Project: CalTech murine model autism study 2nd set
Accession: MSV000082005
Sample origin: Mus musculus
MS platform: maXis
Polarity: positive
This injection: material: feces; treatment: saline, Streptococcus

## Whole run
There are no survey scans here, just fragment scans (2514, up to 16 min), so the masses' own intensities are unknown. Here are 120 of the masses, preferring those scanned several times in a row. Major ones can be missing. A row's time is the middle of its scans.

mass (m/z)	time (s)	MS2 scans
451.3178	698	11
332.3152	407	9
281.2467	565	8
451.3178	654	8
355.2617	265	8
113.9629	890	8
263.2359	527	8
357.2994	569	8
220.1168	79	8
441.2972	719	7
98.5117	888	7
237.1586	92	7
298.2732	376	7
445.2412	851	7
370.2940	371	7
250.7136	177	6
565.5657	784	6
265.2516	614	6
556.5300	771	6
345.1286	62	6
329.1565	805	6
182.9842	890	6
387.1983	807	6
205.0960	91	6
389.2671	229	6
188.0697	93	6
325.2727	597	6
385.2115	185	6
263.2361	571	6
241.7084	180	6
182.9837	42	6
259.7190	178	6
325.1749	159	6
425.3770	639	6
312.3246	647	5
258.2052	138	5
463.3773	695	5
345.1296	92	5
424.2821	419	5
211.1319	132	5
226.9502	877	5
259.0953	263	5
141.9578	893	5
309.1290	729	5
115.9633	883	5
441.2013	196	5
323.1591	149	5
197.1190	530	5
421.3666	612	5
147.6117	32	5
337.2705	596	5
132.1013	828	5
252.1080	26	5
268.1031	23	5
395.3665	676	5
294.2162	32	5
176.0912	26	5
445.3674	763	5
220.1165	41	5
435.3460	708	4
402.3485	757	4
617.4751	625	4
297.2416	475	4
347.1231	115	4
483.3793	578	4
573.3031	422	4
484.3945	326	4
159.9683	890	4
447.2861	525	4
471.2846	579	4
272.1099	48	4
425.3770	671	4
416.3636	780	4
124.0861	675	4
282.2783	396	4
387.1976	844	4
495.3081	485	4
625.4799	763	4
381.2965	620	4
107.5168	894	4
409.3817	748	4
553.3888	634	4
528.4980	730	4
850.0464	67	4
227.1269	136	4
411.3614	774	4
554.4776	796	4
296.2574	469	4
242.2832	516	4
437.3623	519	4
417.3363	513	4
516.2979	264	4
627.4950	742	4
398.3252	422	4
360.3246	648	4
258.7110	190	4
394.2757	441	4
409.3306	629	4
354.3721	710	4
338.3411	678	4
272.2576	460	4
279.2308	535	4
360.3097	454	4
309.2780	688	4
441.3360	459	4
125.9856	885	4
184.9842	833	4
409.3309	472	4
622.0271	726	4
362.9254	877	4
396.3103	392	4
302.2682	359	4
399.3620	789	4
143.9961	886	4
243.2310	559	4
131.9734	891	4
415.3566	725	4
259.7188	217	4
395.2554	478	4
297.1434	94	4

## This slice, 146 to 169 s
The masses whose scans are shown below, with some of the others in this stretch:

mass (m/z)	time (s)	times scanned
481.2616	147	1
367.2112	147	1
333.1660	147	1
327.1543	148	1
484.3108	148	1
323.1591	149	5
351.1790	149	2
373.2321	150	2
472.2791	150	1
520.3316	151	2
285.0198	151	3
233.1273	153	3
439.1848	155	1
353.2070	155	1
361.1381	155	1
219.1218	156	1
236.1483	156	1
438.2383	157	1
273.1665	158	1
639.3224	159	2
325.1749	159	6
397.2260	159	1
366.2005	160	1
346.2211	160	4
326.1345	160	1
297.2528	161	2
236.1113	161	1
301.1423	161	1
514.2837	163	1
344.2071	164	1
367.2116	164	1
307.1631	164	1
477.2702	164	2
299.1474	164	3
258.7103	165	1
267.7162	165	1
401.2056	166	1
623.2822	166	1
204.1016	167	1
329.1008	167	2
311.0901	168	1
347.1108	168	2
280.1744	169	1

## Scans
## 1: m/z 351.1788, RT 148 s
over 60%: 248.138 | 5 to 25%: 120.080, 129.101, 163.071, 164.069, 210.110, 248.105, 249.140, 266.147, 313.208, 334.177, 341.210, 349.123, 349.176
By mass alone: 120.080 C8H10N+. No confident formula. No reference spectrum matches.

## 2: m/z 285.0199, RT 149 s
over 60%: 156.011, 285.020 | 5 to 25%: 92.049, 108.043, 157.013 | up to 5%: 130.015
Tentatively Sulfachloropyridazine, Nc1ccc(S(=O)(=O)Nc2ccc(Cl)nn2)cc1 (C10H9ClN4O2S, [M+H]+). Confidence 0.65.
Chance of each structure for C10H9ClN4O2S [M+H]+: Sulfachloropyridazine, Nc1ccc(S(=O)(=O)Nc2ccc(Cl)nn2)cc1 65%; Sulfaclozine, Nc1ccc(S(=O)(=O)Nc2cncc(Cl)n2)cc1 4%; not listed 31%
Peaks: 285.020 = C10H10ClN4O2S+ (precursor); 156.011 = C6H6NO2S+; 130.015 = C4H5ClN3+; 108.043 = C6H6NO+; 92.049 = C6H6N+

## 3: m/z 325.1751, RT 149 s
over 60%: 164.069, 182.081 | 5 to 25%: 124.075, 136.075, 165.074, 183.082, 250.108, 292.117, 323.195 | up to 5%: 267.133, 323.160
Ion formula probably C16H25N2O5+. The call may need more than this one scan. Confidence 0.71.
Peaks: 267.133 = C13H19N2O4+ loss of C3H6O; 182.081 = C9H12NO3+; 164.069 = C9H10NO2+; 136.075 = C8H10NO+; 124.075 = C7H10NO+

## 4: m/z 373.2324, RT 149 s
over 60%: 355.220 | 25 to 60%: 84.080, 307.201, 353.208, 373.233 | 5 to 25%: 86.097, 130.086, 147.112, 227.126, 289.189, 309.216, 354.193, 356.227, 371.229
Precursor loses H2O to 355.220, CH2O2 + H2O to 309.216. By mass alone: 147.112 C6H15N2O2+, 130.086 C6H12NO2+, 84.080 C5H10N+. No confident formula. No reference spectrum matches.

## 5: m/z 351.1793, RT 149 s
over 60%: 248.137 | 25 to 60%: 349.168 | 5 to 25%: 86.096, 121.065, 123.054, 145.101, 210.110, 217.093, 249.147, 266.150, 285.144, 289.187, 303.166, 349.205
By mass alone: 145.101 C11H13+, 121.065 C8H9O+, 86.096 C5H12N+. No confident formula. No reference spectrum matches.

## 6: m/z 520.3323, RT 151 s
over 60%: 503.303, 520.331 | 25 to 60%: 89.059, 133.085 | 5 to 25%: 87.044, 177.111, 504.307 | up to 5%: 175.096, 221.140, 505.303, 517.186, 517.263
[M+NH4]+ of C22H46O12, probably undecaethylene glycol, OCCOCCOCCOCCOCCOCCOCCOCCOCCOCCOCCO. Confidence 0.82. Likely class: Organooxygen compounds.
Chance of each structure for C22H46O12 [M+NH4]+: undecaethylene glycol, OCCOCCOCCOCCOCCOCCOCCOCCOCCOCCOCCO 82%; not listed 18%
Peaks: 520.331 = C22H50NO12+ (precursor); 503.303 = C22H47O12+ loss of NH3; 177.111 = C8H17O4+ (*CCOCCOCCOCCO); 175.096 = C8H15O4+; 133.085 = C6H13O3+ (*CCOCCOCCO); 89.059 = C4H9O2+ (*CCOCCO); 87.044 = C4H7O2+

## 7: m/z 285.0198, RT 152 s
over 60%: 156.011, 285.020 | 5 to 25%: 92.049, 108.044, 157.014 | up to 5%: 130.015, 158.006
Tentatively Sulfachloropyridazine, Nc1ccc(S(=O)(=O)Nc2ccc(Cl)nn2)cc1 (C10H9ClN4O2S, [M+H]+). Confidence 0.65.
Chance of each structure for C10H9ClN4O2S [M+H]+: Sulfachloropyridazine, Nc1ccc(S(=O)(=O)Nc2ccc(Cl)nn2)cc1 65%; Sulfaclozine, Nc1ccc(S(=O)(=O)Nc2cncc(Cl)n2)cc1 4%; not listed 31%
Peaks: 285.020 = C10H10ClN4O2S+ (precursor); 156.011 = C6H6NO2S+; 130.015 = C4H5ClN3+; 108.044 = C6H6NO+; 92.049 = C6H6N+

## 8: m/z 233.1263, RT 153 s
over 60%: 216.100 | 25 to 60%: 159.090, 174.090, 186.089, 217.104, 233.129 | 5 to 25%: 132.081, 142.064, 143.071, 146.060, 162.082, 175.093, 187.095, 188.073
Precursor loses NH3 to 216.100. By mass alone: 159.090 C10H11N2+, 142.064 C10H8N+, 132.081 C9H10N+. No confident formula. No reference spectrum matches.

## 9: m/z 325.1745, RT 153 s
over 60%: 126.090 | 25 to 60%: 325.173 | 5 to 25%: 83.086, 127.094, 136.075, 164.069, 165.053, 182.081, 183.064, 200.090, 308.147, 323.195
Ion formula probably C16H25N2O5+. Confidence 0.58.
Peaks: 325.173 = C16H25N2O5+ (precursor); 308.147 = C16H22NO5+ loss of NH3; 200.090 = C9H14NO4+; 183.064 = C9H11O4+; 182.081 = C9H12NO3+; 165.053 = C9H9O3+; 164.069 = C9H10NO2+; 136.075 = C8H10NO+; 126.090 = C7H12NO+; 83.086 = C6H11+

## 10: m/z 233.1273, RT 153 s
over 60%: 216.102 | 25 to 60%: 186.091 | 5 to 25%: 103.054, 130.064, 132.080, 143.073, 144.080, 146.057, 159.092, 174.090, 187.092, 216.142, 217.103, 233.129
[M+H]+ of C13H16N2O2, probably Tryptophan ethyl ester, CCOC(=O)C(N)Cc1c[nH]c2ccccc12. Confidence 0.80.
Chance of each structure for C13H16N2O2 [M+H]+: Tryptophan ethyl ester, CCOC(=O)C(N)Cc1c[nH]c2ccccc12 80%; not listed 20%
Peaks: 186.091 = C12H12NO+ loss of CH5NO; 174.090 = C11H12NO+ loss of C2H5NO; 159.092 = C10H11N2+ tryptophan immonium; 144.080 = C10H10N+ loss of C3H7NO2; 143.073 = C10H9N+•; 132.080 = C9H10N+ (*Cc1c[nH]c2ccccc12); 130.064 = C9H8N+ indolylmethyl (quinolinium); 103.054 = C8H7+

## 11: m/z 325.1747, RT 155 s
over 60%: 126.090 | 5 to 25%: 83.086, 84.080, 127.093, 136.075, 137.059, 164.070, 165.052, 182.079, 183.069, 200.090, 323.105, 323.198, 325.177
Ion formula probably C16H25N2O5+. The call may need more than this one scan. Confidence 0.70.
Peaks: 325.177 = C16H25N2O5+ (precursor); 200.090 = C9H14NO4+; 164.070 = C9H10NO2+; 137.059 = C8H9O2+; 136.075 = C8H10NO+; 126.090 = C7H12NO+; 84.080 = C5H10N+; 83.086 = C6H11+

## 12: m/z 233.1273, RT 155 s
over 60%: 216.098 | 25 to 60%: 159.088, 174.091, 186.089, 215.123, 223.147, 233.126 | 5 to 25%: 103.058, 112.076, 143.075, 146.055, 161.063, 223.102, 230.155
Ion formula probably C13H17N2O2+. Much of the strong signal is not assigned to this ion.

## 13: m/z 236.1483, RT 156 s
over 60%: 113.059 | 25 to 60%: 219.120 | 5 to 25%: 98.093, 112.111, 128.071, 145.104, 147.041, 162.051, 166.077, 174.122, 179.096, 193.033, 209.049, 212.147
Ion formula probably C10H22NO5+. Confidence 0.70.
Peaks: 113.059 = C6H9O2+; 112.111 = C7H14N+

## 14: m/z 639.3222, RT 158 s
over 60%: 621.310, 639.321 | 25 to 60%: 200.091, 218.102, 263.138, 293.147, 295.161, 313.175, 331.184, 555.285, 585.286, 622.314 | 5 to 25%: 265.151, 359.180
C37H46F3N2O2S+ fits the precursor's mass; [M+H]+ of C37H45F3N2O2S. Structure not assigned.
Peaks: 639.321 = C37H46F3N2O2S+ (precursor); 621.310 = C37H44F3N2OS+ loss of H2O; 265.151 = C12H20F3N2O+; 263.138 = C12H21F2N2S+; 218.102 = C10H13F3N2+•; 200.091 = C7H16F2NOS+

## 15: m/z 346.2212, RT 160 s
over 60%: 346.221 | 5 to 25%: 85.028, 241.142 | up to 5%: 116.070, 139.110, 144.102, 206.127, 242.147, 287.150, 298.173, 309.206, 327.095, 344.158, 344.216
By mass alone: 144.102 C7H14NO2+, 116.070 C5H10NO2+, 85.028 C4H5O2+. Ranked ion formulas (unconfirmed): C17H32NO6+, score 0.26. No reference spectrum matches.

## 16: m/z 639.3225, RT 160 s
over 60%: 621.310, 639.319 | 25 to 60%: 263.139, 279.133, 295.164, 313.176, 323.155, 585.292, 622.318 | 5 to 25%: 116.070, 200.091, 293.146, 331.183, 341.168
Precursor loses H2O to 621.310. By mass alone: 116.070 C5H10NO2+. Ranked ion formulas (unconfirmed): C33H48N2NaO9+, score 0.41. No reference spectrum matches.

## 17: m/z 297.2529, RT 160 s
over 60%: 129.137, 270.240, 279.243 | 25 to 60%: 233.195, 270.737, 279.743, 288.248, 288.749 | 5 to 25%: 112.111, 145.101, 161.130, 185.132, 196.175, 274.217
Ion formula probably C17H33N2O2+. Much of the strong signal is not assigned to this ion.

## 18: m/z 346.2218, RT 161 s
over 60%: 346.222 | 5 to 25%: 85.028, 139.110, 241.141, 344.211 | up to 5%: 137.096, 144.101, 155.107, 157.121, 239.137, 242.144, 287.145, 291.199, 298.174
[M+H]+ of CAR 10:1;O2, C17H31NO6 (rule-based lipid annotation).
Peaks: 346.222 = C17H32NO6+ (precursor); 241.141 = C13H21O4+; 157.121 = C9H17O2+; 144.101 = C7H14NO2+; 139.110 = C9H15O+; 137.096 = C9H13O+; 85.028 = C4H5O2+

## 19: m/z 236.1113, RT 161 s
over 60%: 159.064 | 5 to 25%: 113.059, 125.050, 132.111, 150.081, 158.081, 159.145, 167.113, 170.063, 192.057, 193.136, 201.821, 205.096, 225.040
By mass alone: 158.081 C7H12NO3+, 113.059 C6H9O2+. No confident formula. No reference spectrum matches.

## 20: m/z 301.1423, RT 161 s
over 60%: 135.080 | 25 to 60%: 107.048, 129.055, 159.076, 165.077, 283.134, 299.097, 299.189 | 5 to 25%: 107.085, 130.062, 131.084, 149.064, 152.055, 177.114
By mass alone: 135.080 C9H11O+, 131.084 C10H11+, 107.085 C8H11+. No confident formula. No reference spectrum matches.

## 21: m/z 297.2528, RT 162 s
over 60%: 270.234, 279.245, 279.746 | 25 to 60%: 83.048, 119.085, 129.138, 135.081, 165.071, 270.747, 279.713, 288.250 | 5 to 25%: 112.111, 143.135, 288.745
By mass alone: 129.138 C7H17N2+, 119.085 C9H11+, 112.111 C7H14N+. No confident formula. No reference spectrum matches.

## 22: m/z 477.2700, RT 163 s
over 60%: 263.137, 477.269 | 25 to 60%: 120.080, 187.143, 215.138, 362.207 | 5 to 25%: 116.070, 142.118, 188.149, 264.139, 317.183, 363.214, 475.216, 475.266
Ion C24H37N4O6+, likely [M+H]+ of C24H36N4O6; structure open. Confidence 0.97.
Chance of each structure for C24H36N4O6 [M+H]+: CCC(C)C(NC(=O)C(N)C(C)O)C(=O)NC(Cc1ccccc1)C(=O)N1CCCC1C(=O)O (in silico) 11%; CC(C)CC(NC(=O)C(N)C(C)O)C(=O)NC(Cc1ccccc1)C(=O)N1CCCC1C(=O)O (in silico) 6%; not listed 83%
Peaks: 477.269 = C24H37N4O6+ (precursor); 317.183 = C18H25N2O3+; 263.137 = C14H19N2O3+; 215.138 = C10H19N2O3+; 187.143 = C9H19N2O2+; 120.080 = C8H10N+; 116.070 = C5H10NO2+

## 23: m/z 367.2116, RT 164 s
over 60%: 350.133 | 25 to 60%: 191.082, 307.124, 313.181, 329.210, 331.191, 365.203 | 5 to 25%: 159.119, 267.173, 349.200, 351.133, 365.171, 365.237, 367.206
Precursor loses H2O to 349.200. No confident formula. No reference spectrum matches.

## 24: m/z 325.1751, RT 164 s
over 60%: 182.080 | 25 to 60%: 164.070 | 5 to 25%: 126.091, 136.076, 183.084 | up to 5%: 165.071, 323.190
Ion formula probably C16H25N2O5+. The call may need more than this one scan. Confidence 0.67.
Peaks: 182.080 = C9H12NO3+; 164.070 = C9H10NO2+; 136.076 = C8H10NO+; 126.091 = C7H12NO+

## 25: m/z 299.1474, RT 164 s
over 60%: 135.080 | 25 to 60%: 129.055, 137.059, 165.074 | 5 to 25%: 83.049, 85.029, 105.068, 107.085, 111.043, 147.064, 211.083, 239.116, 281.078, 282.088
Ion formula probably C15H23O6+. Confidence 0.59.
Peaks: 165.074 = C6H13O5+; 147.064 = C6H11O4+; 137.059 = C8H9O2+; 135.080 = C9H11O+; 111.043 = C6H7O2+; 107.085 = C8H11+; 85.029 = C4H5O2+; 83.049 = C5H7O+

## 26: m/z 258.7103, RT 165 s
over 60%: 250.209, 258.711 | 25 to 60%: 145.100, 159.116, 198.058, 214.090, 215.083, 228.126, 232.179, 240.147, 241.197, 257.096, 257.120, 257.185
No confident formula. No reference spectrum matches.

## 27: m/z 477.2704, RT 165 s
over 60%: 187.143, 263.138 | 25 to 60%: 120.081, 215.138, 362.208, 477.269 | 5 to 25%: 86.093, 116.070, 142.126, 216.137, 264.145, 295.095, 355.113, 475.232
Ion C24H37N4O6+, likely [M+H]+ of C24H36N4O6; structure open. Confidence 0.96.
Chance of each structure for C24H36N4O6 [M+H]+: CCC(C)C(NC(=O)C(N)C(C)O)C(=O)NC(Cc1ccccc1)C(=O)N1CCCC1C(=O)O (in silico) 11%; CC(C)CC(NC(=O)C(N)C(C)O)C(=O)NC(Cc1ccccc1)C(=O)N1CCCC1C(=O)O (in silico) 6%; not listed 83%
Peaks: 477.269 = C24H37N4O6+ (precursor); 264.145 = C14H20N2O3+•; 263.138 = C14H19N2O3+; 216.137 = C14H18NO+; 215.138 = C10H19N2O3+; 187.143 = C9H19N2O2+; 116.070 = C5H10NO2+

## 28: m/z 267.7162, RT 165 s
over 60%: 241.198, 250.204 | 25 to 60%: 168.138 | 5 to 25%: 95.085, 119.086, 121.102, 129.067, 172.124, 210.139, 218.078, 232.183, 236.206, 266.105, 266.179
No confident formula. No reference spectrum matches.

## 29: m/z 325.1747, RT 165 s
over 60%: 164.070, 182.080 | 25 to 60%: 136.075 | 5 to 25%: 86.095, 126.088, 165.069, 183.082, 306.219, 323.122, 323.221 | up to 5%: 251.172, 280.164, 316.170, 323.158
Ion formula probably C16H25N2O5+. The call may need more than this one scan. Confidence 0.72.
Peaks: 182.080 = C9H12NO3+; 165.069 = C13H9+; 164.070 = C9H10NO2+; 136.075 = C8H10NO+; 86.095 = C5H12N+

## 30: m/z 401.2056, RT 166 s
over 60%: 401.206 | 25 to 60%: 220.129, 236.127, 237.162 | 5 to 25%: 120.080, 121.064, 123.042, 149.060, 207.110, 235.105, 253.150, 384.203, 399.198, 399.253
By mass alone: 121.064 C8H9O+, 120.080 C8H10N+. No confident formula. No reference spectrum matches.

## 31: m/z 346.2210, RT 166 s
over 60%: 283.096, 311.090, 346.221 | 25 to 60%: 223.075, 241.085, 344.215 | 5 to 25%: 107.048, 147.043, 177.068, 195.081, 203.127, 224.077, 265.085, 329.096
Ion formula probably C17H32NO6+. The call may need more than this one scan. Much of the strong signal is not assigned to this ion.

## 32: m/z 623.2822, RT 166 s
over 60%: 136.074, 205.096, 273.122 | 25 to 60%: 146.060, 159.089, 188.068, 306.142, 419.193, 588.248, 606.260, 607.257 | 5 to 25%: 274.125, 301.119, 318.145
Formula C32H39FN6O4S ([M+H]+), rings plus double bonds: 16. No structure assigned.
Peaks: 607.257 = C32H38FN5O4S+•; 306.142 = C16H21FN3S+; 205.096 = C11H13N2O2+; 136.074 = C8H10NO+

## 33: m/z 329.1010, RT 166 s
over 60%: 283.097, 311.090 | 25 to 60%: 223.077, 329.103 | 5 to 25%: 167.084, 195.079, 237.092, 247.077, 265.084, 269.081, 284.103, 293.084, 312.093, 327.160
Ion formula probably C18H17O6+. Another ion of the same compound would help confirm this.

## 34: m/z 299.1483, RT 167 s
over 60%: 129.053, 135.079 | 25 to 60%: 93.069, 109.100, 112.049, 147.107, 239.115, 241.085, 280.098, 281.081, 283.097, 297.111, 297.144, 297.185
Ion formula probably C15H23O6+. This scan alone may not settle the call. Much of the strong signal is not assigned to this ion.

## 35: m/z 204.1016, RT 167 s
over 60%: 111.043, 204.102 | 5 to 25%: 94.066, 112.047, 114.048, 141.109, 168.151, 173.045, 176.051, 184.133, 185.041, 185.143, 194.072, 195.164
Ion formula probably C12H14NO2+. Confidence 0.68.
Peaks: 204.102 = C12H14NO2+ (precursor); 111.043 = C6H7O2+ loss of C6H7N

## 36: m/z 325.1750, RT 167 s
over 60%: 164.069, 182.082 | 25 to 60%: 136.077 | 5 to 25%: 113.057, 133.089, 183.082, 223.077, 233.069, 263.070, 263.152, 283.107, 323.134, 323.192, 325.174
Ion formula probably C16H25N2O5+. The call may need more than this one scan.

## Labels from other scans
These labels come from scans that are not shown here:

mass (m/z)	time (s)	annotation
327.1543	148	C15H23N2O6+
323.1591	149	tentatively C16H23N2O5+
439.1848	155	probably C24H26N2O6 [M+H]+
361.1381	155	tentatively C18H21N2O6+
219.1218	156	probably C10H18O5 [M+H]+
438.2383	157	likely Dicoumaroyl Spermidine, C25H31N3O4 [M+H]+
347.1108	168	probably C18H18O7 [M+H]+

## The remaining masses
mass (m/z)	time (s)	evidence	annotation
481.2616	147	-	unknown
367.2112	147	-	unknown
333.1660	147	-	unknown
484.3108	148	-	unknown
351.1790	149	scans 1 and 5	unknown
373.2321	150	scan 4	unknown
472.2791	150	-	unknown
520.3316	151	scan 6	likely undecaethylene glycol, C22H46O12 [M+NH4]+, usually a lab contaminant
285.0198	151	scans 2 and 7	tentatively Sulfachloropyridazine, C10H9ClN4O2S [M+H]+, often an added standard
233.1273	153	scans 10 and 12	likely Tryptophan ethyl ester, C13H16N2O2 [M+H]+
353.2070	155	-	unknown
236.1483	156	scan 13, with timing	probably [M+NH4]+ of the molecule that gives 219.1218 (C10H18O5)
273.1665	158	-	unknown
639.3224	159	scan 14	probably C37H45F3N2O2S [M+H]+
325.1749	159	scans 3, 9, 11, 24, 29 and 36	tentatively C16H25N2O5+
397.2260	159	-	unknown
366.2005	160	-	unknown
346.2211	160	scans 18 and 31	CAR 10:1;O2, C17H31NO6 [M+H]+
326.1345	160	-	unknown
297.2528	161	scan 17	tentatively C17H33N2O2+ (the spectrum may be mixed)
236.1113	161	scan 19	unknown
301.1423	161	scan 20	unknown
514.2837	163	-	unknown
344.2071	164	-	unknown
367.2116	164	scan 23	unknown
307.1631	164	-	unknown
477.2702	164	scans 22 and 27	probably C24H36N4O6 [M+H]+
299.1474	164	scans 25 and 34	tentatively C15H23O6+
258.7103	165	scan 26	unknown
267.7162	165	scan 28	unknown
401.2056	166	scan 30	unknown
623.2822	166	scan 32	probably C32H39FN6O4S [M+H]+
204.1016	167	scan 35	tentatively C12H14NO2+
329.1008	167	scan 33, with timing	probably [M+H-H2O]+ of the molecule that gives 347.1108 (C18H18O7)
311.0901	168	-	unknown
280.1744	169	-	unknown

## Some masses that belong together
- At 156 s, 2 masses probably come from one molecule, C10H18O5: 219.1218 [M+H]+ and 236.1483 [M+NH4]+.
- At 168 s, 2 masses probably come from one molecule, C18H18O7: 347.1108 [M+H]+ and 329.1008 [M+H-H2O]+.